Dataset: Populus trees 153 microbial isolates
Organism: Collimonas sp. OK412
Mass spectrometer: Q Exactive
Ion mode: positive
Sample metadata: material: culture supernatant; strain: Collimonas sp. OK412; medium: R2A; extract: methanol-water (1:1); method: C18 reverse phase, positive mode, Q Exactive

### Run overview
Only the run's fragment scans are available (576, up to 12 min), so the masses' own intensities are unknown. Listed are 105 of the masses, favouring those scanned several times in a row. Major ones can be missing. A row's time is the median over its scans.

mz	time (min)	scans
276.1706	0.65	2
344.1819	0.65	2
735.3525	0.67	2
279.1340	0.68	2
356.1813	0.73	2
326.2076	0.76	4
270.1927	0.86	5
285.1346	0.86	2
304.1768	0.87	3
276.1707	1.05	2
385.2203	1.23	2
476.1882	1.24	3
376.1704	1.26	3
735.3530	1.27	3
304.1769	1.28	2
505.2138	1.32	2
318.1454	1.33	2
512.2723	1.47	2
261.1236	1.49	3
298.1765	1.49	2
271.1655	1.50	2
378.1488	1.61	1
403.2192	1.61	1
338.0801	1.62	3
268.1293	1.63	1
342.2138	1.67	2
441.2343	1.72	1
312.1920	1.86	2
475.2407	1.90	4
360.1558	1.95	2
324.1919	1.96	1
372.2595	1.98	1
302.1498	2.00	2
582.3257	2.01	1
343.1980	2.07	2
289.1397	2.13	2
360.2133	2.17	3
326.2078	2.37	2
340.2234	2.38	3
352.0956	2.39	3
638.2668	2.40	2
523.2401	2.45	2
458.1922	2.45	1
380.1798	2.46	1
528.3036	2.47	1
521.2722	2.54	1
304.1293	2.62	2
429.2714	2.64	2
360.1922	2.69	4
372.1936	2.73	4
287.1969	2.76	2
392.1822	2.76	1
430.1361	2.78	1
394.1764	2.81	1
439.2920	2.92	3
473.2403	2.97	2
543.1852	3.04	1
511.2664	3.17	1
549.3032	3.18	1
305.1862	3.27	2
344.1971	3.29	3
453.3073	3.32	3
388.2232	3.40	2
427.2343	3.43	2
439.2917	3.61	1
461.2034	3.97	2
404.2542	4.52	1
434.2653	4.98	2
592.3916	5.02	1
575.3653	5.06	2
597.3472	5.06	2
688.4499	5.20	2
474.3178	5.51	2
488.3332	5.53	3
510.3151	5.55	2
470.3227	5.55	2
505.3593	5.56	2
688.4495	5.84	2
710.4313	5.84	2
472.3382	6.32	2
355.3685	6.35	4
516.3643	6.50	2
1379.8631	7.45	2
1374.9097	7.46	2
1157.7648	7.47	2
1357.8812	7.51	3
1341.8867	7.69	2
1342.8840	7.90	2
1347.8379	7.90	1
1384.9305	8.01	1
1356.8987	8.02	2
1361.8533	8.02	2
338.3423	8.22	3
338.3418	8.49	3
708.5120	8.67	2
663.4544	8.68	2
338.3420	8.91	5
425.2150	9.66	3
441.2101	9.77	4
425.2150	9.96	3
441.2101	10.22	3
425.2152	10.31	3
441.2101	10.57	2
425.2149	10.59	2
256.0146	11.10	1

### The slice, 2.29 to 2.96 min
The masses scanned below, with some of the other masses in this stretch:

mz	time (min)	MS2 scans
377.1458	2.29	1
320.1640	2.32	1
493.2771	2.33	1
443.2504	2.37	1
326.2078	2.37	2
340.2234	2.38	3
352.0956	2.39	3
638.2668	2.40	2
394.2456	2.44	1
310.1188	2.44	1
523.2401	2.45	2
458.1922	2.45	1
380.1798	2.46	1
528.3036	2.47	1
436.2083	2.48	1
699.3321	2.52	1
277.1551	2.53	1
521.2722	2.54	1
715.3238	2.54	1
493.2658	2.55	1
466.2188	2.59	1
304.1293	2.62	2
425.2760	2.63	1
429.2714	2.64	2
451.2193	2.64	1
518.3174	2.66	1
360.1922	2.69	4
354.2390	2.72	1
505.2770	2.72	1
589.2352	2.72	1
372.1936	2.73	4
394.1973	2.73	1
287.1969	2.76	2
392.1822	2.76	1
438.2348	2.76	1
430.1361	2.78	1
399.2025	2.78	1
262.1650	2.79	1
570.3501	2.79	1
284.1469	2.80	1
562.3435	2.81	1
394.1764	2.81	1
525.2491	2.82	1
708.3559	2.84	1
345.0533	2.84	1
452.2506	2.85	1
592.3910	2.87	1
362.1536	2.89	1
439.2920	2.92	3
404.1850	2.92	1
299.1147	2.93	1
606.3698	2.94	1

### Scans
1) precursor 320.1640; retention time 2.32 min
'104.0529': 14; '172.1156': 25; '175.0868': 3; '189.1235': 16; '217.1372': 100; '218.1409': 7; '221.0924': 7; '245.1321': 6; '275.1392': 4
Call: Likely formula C13H25N3O4S ([M+H]+, ion C13H26N3O4S+). Estimated probability 0.98. Class: Carboxylic acids and derivatives.
Structure candidates for C13H25N3O4S [M+H]+, most likely first:
- Met-Leu-Gly, CSCCC(N)C(=O)NC(CC(C)C)C(=O)NCC(=O)O 11%
- Met-Ile-Gly, CCC(C)C(NC(=O)C(N)CCSC)C(=O)NCC(=O)O 8%
- none of these 81%
Peak formulas, by exact mass:
- 245.1321 = C11H21N2O2S+ loss of C2H5NO2
- 217.1372 = C10H21N2OS+
- 189.1235 = C8H17N2O3+
- 172.1156 = C9H18NS+
- 104.0529 = C4H10NS+

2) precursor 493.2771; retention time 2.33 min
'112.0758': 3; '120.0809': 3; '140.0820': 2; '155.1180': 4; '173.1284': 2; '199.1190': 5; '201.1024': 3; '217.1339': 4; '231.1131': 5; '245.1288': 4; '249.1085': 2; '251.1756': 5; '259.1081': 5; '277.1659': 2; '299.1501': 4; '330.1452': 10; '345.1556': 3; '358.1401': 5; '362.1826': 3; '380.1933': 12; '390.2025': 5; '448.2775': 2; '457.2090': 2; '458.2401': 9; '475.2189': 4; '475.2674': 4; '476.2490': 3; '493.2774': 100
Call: Likely formula C23H36N6O6 ([M+H]+, ion C23H37N6O6+). Estimated probability 0.90.
Peak formulas, by exact mass:
- 493.2774 = C23H37N6O6+ precursor
- 475.2674 = C23H35N6O5+ loss of H2O
- 458.2401 = C23H32N5O5+ loss of H2O + NH3
- 390.2025 = C20H28N3O5+
- 380.1933 = C17H26N5O5+
- 362.1826 = C17H24N5O4+
- 345.1556 = C17H21N4O4+
- 330.1452 = C17H20N3O4+
- 259.1081 = C14H15N2O3+
- 251.1756 = C14H23N2O2+
- 249.1085 = C9H17N2O6+
- 245.1288 = C14H17N2O2+
- 231.1131 = C13H15N2O2+
- 217.1339 = C13H17N2O+
- 201.1024 = C12H13N2O+
- 199.1190 = C8H15N4O2+
- 173.1284 = C8H17N2O2+
- 155.1180 = C8H15N2O+
- 140.0820 = C6H10N3O+
- 120.0809 = C8H10N+
- 112.0758 = C6H10NO+

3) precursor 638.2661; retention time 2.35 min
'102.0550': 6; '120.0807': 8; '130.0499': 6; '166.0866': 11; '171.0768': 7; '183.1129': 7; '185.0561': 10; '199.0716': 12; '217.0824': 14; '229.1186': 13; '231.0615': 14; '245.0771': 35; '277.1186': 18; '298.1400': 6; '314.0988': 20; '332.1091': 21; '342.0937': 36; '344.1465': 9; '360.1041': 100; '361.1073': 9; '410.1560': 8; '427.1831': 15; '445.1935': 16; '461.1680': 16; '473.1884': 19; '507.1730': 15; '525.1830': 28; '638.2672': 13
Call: Likely formula C28H39N5O12 ([M+H]+, ion C28H40N5O12+). Estimated probability 0.99.
Peak formulas, by exact mass:
- 638.2672 = C28H40N5O12+ precursor
- 525.1830 = C22H29N4O11+
- 507.1730 = C22H27N4O10+
- 473.1884 = C19H29N4O10+
- 461.1680 = C21H25N4O8+
- 445.1935 = C18H29N4O9+
- 410.1560 = C18H24N3O8+
- 360.1041 = C13H18N3O9+
- 344.1465 = C14H22N3O7+
- 342.0937 = C13H16N3O8+
- 332.1091 = C12H18N3O8+
- 314.0988 = C12H16N3O7+
- 298.1400 = C13H20N3O5+
- 277.1186 = C14H17N2O4+
- 245.0771 = C9H13N2O6+
- 231.0615 = C8H11N2O6+
- 229.1186 = C10H17N2O4+
- 217.0824 = C8H13N2O5+
- 199.0716 = C8H11N2O4+
- 185.0561 = C7H9N2O4+
- 183.1129 = C9H15N2O2+
- 171.0768 = C7H11N2O3+
- 166.0866 = C9H12NO2+
- 130.0499 = C5H8NO3+
- 120.0807 = C8H10N+
- 102.0550 = C4H8NO2+

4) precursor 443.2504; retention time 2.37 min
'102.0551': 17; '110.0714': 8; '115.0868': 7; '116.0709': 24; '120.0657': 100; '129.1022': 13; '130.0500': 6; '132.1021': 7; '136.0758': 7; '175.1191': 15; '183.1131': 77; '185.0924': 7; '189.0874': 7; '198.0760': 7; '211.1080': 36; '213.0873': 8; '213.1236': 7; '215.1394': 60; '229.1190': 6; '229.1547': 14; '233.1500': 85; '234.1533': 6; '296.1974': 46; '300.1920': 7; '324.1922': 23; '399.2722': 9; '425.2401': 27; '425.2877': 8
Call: Likely formula C20H34N4O7 ([M+H]+, ion C20H35N4O7+). Estimated probability 0.92.
Peak formulas, by exact mass:
- 425.2401 = C20H33N4O6+ loss of H2O
- 324.1922 = C16H26N3O4+
- 300.1920 = C14H26N3O4+
- 296.1974 = C15H26N3O3+
- 233.1500 = C10H21N2O4+
- 229.1547 = C11H21N2O3+
- 229.1190 = C10H17N2O4+
- 215.1394 = C10H19N2O3+
- 213.1236 = C10H17N2O3+
- 213.0873 = C9H13N2O4+
- 211.1080 = C10H15N2O3+
- 198.0760 = C9H12NO4+
- 189.0874 = C7H13N2O4+
- 185.0924 = C8H13N2O3+
- 183.1131 = C9H15N2O2+
- 175.1191 = C6H15N4O2+
- 136.0758 = C8H10NO+
- 132.1021 = C6H14NO2+
- 130.0500 = C5H8NO3+
- 129.1022 = C6H13N2O+
- 120.0657 = C4H10NO3+
- 116.0709 = C5H10NO2+
- 115.0868 = C5H11N2O+
- 110.0714 = C5H8N3+
- 102.0551 = C4H8NO2+

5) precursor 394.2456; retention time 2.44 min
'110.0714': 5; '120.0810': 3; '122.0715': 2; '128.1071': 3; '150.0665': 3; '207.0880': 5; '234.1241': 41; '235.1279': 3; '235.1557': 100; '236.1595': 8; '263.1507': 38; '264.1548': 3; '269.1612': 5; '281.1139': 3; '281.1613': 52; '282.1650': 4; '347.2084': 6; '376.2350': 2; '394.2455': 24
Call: Formula C19H31N5O4 ([M+H]+), rings plus double bonds: 7. No structure assigned.
Peak formulas, by exact mass:
- 394.2455 = C19H32N5O4+ precursor
- 347.2084 = C18H27N4O3+ loss of CH5NO
- 281.1613 = C13H21N4O3+
- 269.1612 = C12H21N4O3+
- 263.1507 = C13H19N4O2+
- 235.1557 = C12H19N4O+
- 234.1241 = C12H16N3O2+
- 207.0880 = C9H11N4O2+
- 110.0714 = C5H8N3+

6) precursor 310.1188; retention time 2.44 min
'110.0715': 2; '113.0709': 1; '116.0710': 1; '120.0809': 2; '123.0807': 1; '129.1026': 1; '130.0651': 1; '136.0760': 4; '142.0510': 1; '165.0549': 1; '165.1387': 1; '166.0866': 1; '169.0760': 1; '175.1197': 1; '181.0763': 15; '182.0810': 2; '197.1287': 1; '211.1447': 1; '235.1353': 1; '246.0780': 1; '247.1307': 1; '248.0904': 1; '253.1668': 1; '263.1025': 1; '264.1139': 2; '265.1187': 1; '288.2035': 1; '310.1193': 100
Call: Ion formula probably C17H16N3O3+. Estimated probability 0.77.
Peak formulas, by exact mass:
- 310.1193 = C17H16N3O3+ precursor
- 264.1139 = C16H14N3O+ loss of CH2O2
- 181.0763 = C12H9N2+
- 166.0866 = C9H12NO2+
- 165.0549 = C9H9O3+
- 142.0510 = C6H8NO3+
- 136.0760 = C8H10NO+
- 130.0651 = C9H8N+
- 123.0807 = C8H11O+
- 120.0809 = C8H10N+
- 116.0710 = C5H10NO2+
- 110.0715 = C5H8N3+

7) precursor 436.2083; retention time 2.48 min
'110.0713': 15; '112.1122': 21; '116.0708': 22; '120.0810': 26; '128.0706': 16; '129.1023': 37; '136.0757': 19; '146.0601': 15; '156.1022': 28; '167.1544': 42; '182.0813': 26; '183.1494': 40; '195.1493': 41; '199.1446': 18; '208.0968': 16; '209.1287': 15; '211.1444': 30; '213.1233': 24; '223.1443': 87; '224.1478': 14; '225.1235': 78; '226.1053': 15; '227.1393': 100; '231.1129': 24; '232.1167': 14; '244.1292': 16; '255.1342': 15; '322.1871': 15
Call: Likely formula C21H29N3O7 ([M+H]+, ion C21H30N3O7+). Estimated probability 0.94.
Peak formulas, by exact mass:
- 255.1342 = C12H19N2O4+
- 244.1292 = C10H18N3O4+
- 231.1129 = C13H15N2O2+
- 227.1393 = C11H19N2O3+
- 225.1235 = C11H17N2O3+
- 223.1443 = C12H19N2O2+
- 213.1233 = C10H17N2O3+
- 211.1444 = C11H19N2O2+
- 209.1287 = C11H17N2O2+
- 208.0968 = C11H14NO3+
- 199.1446 = C10H19N2O2+
- 195.1493 = C11H19N2O+
- 183.1494 = C10H19N2O+
- 182.0813 = C9H12NO3+
- 167.1544 = C10H19N2+
- 156.1022 = C8H14NO2+
- 146.0601 = C9H8NO+
- 136.0757 = C8H10NO+
- 129.1023 = C6H13N2O+
- 128.0706 = C6H10NO2+
- 120.0810 = C8H10N+
- 116.0708 = C5H10NO2+
- 112.1122 = C7H14N+
- 110.0713 = C5H8N3+

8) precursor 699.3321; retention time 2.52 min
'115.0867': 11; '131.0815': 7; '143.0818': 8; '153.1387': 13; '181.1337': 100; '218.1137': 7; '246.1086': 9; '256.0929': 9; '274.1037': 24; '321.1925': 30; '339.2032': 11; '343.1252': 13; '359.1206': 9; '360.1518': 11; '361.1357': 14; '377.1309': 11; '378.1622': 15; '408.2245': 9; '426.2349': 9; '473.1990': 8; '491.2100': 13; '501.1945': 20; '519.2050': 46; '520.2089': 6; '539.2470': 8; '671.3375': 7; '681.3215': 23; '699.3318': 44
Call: Ranked ion formulas (unconfirmed): C29H47N8O12+ 0.42. Neutral losses: H2O to 681.3215. By mass alone: 153.1387 C9H17N2+, 143.0818 C6H11N2O2+, 131.0815 C5H11N2O2+, 115.0867 C5H11N2O+.

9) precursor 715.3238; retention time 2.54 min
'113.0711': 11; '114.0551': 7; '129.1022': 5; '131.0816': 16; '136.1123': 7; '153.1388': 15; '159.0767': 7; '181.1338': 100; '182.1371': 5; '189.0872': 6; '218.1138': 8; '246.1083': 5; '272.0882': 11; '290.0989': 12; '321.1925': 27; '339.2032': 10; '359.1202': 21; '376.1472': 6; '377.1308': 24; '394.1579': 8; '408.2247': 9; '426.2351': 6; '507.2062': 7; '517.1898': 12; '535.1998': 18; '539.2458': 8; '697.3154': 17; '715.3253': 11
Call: Ranked ion formulas (unconfirmed): C28H51N4O17+ 0.08. By mass alone: 159.0767 C6H11N2O3+, 153.1388 C9H17N2+, 136.1123 C9H14N+, 131.0816 C5H11N2O2+, 129.1022 C6H13N2O+, 114.0551 C5H8NO2+, 113.0711 C5H9N2O+.

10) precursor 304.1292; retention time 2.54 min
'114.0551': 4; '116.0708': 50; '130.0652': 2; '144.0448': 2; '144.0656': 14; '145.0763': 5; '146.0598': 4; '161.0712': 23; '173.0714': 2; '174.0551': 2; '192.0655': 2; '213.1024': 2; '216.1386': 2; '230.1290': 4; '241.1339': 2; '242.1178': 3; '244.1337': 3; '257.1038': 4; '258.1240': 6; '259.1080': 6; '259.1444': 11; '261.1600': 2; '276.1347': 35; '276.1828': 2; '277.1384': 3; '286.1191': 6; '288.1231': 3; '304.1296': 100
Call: Likely formula C15H17N3O4 ([M+H]+, ion C15H18N3O4+). This scan alone may not settle the call. Estimated probability 0.74.
Structure candidates for C15H17N3O4 [M+H]+, most likely first:
- CC(=O)NCC(=O)NC(Cc1c[nH]c2ccccc12)C(=O)O (in silico) 13%
- none of these 87%
Peak formulas, by exact mass:
- 304.1296 = C15H18N3O4+ precursor
- 286.1191 = C15H16N3O3+ loss of H2O
- 276.1347 = C14H18N3O3+ loss of CO
- 259.1080 = C14H15N2O3+ loss of CH3NO
- 258.1240 = C14H16N3O2+ loss of CH2O2
- 230.1290 = C13H16N3O+ loss of C2H2O3
- 192.0655 = C10H10NO3+
- 174.0551 = C10H8NO2+
- 161.0712 = C9H9N2O+
- 146.0598 = C9H8NO+
- 145.0763 = C9H9N2+
- 144.0656 = C6H10NO3+
- 130.0652 = C9H8N+
- 116.0708 = C5H10NO2+
- 114.0551 = C5H8NO2+

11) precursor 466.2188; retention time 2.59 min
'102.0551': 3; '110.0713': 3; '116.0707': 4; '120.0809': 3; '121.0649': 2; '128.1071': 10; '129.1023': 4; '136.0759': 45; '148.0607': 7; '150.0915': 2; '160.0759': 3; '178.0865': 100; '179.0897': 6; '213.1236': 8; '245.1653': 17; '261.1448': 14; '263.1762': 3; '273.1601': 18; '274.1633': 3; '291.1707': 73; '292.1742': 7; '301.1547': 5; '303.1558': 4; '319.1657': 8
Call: Likely formula C22H31N3O8 ([M+H]+, ion C22H32N3O8+). Estimated probability 0.92.
Peak formulas, by exact mass:
- 319.1657 = C17H23N2O4+
- 301.1547 = C17H21N2O3+
- 291.1707 = C16H23N2O3+
- 273.1601 = C16H21N2O2+
- 261.1448 = C11H21N2O5+
- 245.1653 = C15H21N2O+
- 213.1236 = C10H17N2O3+
- 178.0865 = C10H12NO2+
- 148.0607 = C5H10NO4+
- 136.0759 = C8H10NO+
- 128.1071 = C7H14NO+

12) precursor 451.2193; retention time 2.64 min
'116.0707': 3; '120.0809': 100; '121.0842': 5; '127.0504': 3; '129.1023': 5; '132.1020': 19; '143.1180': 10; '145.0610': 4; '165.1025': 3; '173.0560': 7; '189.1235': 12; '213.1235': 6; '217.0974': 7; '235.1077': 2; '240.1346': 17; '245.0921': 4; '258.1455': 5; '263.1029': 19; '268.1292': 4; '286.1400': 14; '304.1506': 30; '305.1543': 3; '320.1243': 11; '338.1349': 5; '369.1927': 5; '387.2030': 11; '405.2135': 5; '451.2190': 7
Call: Likely formula C21H30N4O7 ([M+H]+, ion C21H31N4O7+). Estimated probability 0.98.
Peak formulas, by exact mass:
- 451.2190 = C21H31N4O7+ precursor
- 405.2135 = C20H29N4O5+ loss of CH2O2
- 387.2030 = C20H27N4O4+ loss of CH2O2 + H2O
- 369.1927 = C20H25N4O3+
- 338.1349 = C15H20N3O6+
- 320.1243 = C15H18N3O5+
- 304.1506 = C12H22N3O6+
- 286.1400 = C12H20N3O5+
- 268.1292 = C12H18N3O4+
- 263.1029 = C13H15N2O4+
- 258.1455 = C11H20N3O4+
- 240.1346 = C11H18N3O3+
- 217.0974 = C12H13N2O2+
- 213.1235 = C10H17N2O3+
- 189.1235 = C8H17N2O3+
- 173.0560 = C6H9N2O4+
- 143.1180 = C7H15N2O+
- 132.1020 = C6H14NO2+
- 129.1023 = C6H13N2O+
- 120.0809 = C8H10N+

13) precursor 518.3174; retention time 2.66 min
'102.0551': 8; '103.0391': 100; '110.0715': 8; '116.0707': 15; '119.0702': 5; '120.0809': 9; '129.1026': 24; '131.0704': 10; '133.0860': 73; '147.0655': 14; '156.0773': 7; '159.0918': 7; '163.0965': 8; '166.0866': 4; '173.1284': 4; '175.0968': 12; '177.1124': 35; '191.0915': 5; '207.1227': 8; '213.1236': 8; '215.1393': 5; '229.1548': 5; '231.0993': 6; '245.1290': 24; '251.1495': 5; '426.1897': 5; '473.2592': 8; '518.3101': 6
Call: Likely formula C22H44O12 ([M+NH4]+, ion C22H48NO12+). Estimated probability 0.94.
Structure candidates for C22H44O12 [M+NH4]+, most likely first:
- CCOC(=O)COCCOCCOCCOCCOCCOCCOCCOCCOCCO (in silico) 12%
- none of these 88%
Peak formulas, by exact mass:
- 473.2592 = C20H41O12+ loss of C2H7N
- 251.1495 = C11H23O6+
- 207.1227 = C9H19O5+
- 191.0915 = C8H15O5+
- 177.1124 = C8H17O4+
- 175.0968 = C8H15O4+
- 166.0866 = C9H12NO2+
- 163.0965 = C7H15O4+
- 147.0655 = C6H11O4+
- 133.0860 = C6H13O3+
- 131.0704 = C6H11O3+
- 119.0702 = C5H11O3+
- 103.0391 = C4H7O3+

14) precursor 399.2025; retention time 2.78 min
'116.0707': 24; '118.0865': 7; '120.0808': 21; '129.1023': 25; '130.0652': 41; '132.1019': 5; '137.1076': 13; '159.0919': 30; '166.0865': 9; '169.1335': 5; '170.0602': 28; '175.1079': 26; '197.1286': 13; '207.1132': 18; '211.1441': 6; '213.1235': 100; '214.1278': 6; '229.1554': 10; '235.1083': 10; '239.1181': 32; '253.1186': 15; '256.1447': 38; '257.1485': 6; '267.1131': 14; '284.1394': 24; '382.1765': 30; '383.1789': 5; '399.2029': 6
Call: Likely formula C21H26N4O4 ([M+H]+, ion C21H27N4O4+). Estimated probability 0.84.
Structure candidates for C21H26N4O4 [M+H]+, most likely first:
- NC(Cc1c[nH]c2ccccc12)C(=O)N1CCCC1C(=O)N1CCCC1C(=O)O 38%
- none of these 62%
Peak formulas, by exact mass:
- 399.2029 = C21H27N4O4+ precursor
- 382.1765 = C21H24N3O4+ loss of NH3
- 284.1394 = C16H18N3O2+
- 267.1131 = C16H15N2O2+
- 256.1447 = C15H18N3O+
- 253.1186 = C12H17N2O4+
- 239.1181 = C15H15N2O+
- 235.1083 = C12H15N2O3+
- 229.1554 = C11H21N2O3+
- 213.1235 = C10H17N2O3+
- 211.1441 = C11H19N2O2+
- 207.1132 = C11H15N2O2+
- 197.1286 = C10H17N2O2+
- 175.1079 = C7H15N2O3+
- 170.0602 = C11H8NO+
- 169.1335 = C9H17N2O+
- 166.0865 = C9H12NO2+
- 159.0919 = C10H11N2+
- 137.1076 = C8H13N2+
- 132.1019 = C6H14NO2+
- 130.0652 = C9H8N+
- 129.1023 = C6H13N2O+
- 120.0808 = C8H10N+
- 118.0865 = C5H12NO2+
- 116.0707 = C5H10NO2+

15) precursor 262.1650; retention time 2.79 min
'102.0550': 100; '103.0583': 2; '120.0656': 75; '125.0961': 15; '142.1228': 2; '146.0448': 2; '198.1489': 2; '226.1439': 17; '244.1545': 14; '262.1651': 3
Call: Likely formula C12H23NO5 ([M+H]+, ion C12H24NO5+). Estimated probability 0.96.
Peak formulas, by exact mass:
- 262.1651 = C12H24NO5+ precursor
- 244.1545 = C12H22NO4+ loss of H2O
- 226.1439 = C12H20NO3+ loss of 2 H2O
- 125.0961 = C8H13O+
- 120.0656 = C4H10NO3+
- 102.0550 = C4H8NO2+

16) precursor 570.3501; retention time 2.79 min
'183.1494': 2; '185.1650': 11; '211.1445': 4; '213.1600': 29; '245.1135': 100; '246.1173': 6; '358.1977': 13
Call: Likely formula C27H47N5O8 ([M+H]+, ion C27H48N5O8+). Estimated probability 0.99.
Peak formulas, by exact mass:
- 358.1977 = C16H28N3O6+
- 245.1135 = C10H17N2O5+
- 213.1600 = C11H21N2O2+
- 185.1650 = C10H21N2O+

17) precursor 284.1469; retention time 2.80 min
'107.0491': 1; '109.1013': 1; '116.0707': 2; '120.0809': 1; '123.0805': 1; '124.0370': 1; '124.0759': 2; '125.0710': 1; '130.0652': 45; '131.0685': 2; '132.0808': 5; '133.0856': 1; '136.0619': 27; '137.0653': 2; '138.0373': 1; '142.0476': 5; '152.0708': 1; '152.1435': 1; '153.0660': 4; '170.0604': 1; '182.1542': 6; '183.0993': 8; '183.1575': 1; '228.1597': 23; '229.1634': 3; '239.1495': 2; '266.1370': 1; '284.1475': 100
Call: Elutes with scan 15, and together they fit one molecule, C12H23NO5, as [M+H]+ there and [M+Na]+ here. So this ion is probably C12H23NNaO5+.
Peak formulas, by exact mass:
- 284.1475 = C12H23NNaO5+ precursor
- 183.0993 = C8H16NaO3+
- 182.1542 = C11H20NO+
- 142.0476 = C4H9NNaO3+
- 132.0808 = C9H10N+
- 130.0652 = C9H8N+
- 124.0759 = C7H10NO+

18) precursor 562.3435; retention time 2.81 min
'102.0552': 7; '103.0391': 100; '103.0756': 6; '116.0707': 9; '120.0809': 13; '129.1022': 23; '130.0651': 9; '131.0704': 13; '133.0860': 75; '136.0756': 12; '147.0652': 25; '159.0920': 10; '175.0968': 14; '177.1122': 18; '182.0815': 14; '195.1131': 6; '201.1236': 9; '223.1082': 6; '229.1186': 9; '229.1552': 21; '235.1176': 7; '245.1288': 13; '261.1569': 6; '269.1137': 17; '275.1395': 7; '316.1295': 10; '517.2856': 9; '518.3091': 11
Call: Likely formula C24H48O13 ([M+NH4]+, ion C24H52NO13+). Estimated probability 0.93.
Peak formulas, by exact mass:
- 517.2856 = C22H45O13+ loss of C2H7N
- 235.1176 = C10H19O6+
- 182.0815 = C9H12NO3+
- 177.1122 = C8H17O4+
- 175.0968 = C8H15O4+
- 147.0652 = C6H11O4+
- 133.0860 = C6H13O3+
- 131.0704 = C6H11O3+
- 103.0756 = C5H11O2+
- 103.0391 = C4H7O3+

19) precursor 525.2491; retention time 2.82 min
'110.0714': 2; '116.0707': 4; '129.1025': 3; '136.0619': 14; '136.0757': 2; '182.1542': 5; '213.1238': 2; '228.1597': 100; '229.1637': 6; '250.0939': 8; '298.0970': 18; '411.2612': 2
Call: Ranked ion formulas (unconfirmed): C23H37N6O6S+ 0.25. By mass alone: 136.0619 C5H6N5+.

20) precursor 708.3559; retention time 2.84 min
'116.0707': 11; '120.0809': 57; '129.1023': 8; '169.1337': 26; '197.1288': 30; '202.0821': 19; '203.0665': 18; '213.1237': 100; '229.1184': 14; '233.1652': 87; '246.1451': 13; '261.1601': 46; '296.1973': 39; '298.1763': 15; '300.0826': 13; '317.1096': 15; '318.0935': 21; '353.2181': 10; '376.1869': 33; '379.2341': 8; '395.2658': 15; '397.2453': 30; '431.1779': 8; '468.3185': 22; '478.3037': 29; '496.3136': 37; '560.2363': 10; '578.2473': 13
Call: Ranked ion formulas (unconfirmed): C31H54N3O15+ 0.13. By mass alone: 169.1337 C9H17N2O+, 129.1023 C6H13N2O+, 120.0809 C8H10N+, 116.0707 C5H10NO2+.

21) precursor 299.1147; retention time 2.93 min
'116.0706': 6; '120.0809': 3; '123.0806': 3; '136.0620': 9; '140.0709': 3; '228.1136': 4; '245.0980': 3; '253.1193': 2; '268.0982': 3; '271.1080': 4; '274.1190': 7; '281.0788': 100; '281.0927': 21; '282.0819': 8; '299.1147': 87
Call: Ranked ion formulas (unconfirmed): C15H15N4O3+ 0.15. By mass alone: 136.0620 C5H6N5+, 116.0706 C5H10NO2+.

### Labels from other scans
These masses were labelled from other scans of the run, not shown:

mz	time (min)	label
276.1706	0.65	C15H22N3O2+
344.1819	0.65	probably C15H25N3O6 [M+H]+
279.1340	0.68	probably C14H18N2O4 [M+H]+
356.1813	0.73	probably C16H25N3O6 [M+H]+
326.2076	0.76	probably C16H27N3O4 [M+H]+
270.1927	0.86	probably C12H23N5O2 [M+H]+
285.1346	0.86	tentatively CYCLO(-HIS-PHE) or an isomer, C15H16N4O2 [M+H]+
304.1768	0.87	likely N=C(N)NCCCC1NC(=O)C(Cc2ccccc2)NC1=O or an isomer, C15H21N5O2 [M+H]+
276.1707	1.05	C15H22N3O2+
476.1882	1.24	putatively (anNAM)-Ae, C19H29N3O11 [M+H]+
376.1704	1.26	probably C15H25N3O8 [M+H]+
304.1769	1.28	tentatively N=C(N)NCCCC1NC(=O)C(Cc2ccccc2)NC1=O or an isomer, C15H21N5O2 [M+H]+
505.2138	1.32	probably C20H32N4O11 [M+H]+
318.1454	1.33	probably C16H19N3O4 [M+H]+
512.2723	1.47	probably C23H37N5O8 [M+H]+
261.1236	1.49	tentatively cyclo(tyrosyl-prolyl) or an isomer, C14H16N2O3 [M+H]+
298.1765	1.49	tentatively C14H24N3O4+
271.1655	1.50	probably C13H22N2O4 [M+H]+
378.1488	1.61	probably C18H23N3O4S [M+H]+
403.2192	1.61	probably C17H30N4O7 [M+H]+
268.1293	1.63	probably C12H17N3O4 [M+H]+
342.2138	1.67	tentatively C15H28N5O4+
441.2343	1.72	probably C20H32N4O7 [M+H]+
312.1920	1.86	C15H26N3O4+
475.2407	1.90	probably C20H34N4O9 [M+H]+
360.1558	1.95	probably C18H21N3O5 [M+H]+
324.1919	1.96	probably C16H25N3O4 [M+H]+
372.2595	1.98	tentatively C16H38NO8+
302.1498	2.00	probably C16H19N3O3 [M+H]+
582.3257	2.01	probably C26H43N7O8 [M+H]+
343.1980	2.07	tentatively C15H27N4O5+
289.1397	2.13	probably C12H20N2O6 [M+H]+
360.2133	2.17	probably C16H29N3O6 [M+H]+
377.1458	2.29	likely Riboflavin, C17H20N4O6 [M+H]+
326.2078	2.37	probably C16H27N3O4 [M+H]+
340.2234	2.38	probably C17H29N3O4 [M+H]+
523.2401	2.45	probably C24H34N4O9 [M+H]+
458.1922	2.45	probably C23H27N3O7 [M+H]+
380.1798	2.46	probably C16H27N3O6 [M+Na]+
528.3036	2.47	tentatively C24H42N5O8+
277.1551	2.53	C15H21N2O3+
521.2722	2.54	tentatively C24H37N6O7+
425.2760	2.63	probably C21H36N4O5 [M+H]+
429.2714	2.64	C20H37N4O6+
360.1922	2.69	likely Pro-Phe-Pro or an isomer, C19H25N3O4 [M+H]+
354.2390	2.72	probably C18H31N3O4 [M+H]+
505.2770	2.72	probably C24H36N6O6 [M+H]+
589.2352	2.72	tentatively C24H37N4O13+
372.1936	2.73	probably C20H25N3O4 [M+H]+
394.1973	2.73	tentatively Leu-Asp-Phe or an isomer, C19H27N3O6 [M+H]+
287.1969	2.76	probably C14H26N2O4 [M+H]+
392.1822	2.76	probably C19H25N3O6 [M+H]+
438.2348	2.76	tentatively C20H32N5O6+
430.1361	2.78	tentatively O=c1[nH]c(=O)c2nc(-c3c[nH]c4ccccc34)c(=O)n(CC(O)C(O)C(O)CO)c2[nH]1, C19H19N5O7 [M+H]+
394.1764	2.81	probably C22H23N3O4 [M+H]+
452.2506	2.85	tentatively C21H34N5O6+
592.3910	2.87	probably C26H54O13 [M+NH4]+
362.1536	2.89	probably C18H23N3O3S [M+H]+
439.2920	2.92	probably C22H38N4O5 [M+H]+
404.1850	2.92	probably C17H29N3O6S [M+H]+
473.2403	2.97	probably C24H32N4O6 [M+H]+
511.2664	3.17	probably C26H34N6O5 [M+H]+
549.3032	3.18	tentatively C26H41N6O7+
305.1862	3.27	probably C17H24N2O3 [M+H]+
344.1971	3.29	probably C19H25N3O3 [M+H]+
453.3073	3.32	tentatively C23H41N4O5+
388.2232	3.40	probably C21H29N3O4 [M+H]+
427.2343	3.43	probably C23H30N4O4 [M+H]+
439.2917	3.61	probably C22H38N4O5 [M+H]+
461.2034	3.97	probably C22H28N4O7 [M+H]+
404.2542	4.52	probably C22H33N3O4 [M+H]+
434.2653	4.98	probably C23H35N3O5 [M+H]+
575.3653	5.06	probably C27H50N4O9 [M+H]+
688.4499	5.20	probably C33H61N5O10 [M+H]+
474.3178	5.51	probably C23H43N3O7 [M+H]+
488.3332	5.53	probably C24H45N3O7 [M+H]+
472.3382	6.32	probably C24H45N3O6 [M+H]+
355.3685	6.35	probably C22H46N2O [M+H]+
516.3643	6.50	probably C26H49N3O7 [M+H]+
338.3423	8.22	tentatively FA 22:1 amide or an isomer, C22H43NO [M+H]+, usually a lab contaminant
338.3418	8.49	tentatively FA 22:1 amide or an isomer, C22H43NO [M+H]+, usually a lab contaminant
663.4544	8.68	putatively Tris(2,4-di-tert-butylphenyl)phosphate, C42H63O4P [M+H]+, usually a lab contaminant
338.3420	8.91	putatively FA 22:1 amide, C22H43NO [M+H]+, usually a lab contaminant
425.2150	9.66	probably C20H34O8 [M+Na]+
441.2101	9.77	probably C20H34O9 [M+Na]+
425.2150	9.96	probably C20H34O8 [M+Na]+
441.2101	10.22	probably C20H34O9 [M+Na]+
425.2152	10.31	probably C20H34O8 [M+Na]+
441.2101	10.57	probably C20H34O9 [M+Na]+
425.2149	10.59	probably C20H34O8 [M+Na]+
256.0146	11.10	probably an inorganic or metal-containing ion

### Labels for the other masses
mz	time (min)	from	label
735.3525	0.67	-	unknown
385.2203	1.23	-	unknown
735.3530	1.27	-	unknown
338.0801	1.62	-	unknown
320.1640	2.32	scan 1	probably C13H25N3O4S [M+H]+
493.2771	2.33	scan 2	probably C23H36N6O6 [M+H]+
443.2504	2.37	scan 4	probably C20H34N4O7 [M+H]+
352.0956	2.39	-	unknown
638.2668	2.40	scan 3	probably C28H39N5O12 [M+H]+
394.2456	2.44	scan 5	probably C19H31N5O4 [M+H]+
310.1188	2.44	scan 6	tentatively C17H16N3O3+
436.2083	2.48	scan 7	probably C21H29N3O7 [M+H]+
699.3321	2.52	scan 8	unknown
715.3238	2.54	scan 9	unknown
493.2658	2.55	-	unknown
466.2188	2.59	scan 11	probably C22H31N3O8 [M+H]+
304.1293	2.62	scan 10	probably C15H17N3O4 [M+H]+
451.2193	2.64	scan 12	probably C21H30N4O7 [M+H]+
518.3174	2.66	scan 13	probably C22H44O12 [M+NH4]+
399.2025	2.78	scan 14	probably C21H26N4O4 [M+H]+
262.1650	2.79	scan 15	probably C12H23NO5 [M+H]+
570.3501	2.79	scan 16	probably C27H47N5O8 [M+H]+
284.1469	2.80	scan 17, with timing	probably [M+Na]+ of the molecule that gives 262.1650 (C12H23NO5)
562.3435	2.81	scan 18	probably C24H48O13 [M+NH4]+
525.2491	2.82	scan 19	unknown
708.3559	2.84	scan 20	unknown
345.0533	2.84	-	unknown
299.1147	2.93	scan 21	unknown
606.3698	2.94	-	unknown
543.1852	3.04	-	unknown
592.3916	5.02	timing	probably [M+NH4]+ of the molecule that gives 575.3653 (C27H50N4O9)
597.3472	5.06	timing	probably [M+Na]+ of the molecule that gives 575.3653 (C27H50N4O9)
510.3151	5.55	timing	probably [M+Na]+ of the molecule that gives 488.3332 (C24H45N3O7)
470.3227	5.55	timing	probably [M+H-H2O]+ of the molecule that gives 488.3332 (C24H45N3O7)
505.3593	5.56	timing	probably [M+NH4]+ of the molecule that gives 488.3332 (C24H45N3O7)
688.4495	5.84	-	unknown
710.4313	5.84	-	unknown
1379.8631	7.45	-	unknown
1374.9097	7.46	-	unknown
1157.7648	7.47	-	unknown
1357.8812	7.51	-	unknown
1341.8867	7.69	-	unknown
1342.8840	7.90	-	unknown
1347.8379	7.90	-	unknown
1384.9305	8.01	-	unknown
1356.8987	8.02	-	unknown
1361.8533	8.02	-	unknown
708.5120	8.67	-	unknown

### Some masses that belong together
- At 2.79 min, 2 masses probably come from one molecule, C12H23NO5: 262.1650 [M+H]+ and 284.1469 [M+Na]+.
- At 5.06 min, 3 masses probably come from one molecule, C27H50N4O9: 575.3653 [M+H]+, 597.3472 [M+Na]+ and 592.3916 [M+NH4]+.
- At 5.53 min, 4 masses probably come from one molecule, C24H45N3O7: 488.3332 [M+H]+, 510.3151 [M+Na]+, 505.3593 [M+NH4]+ and 470.3227 [M+H-H2O]+.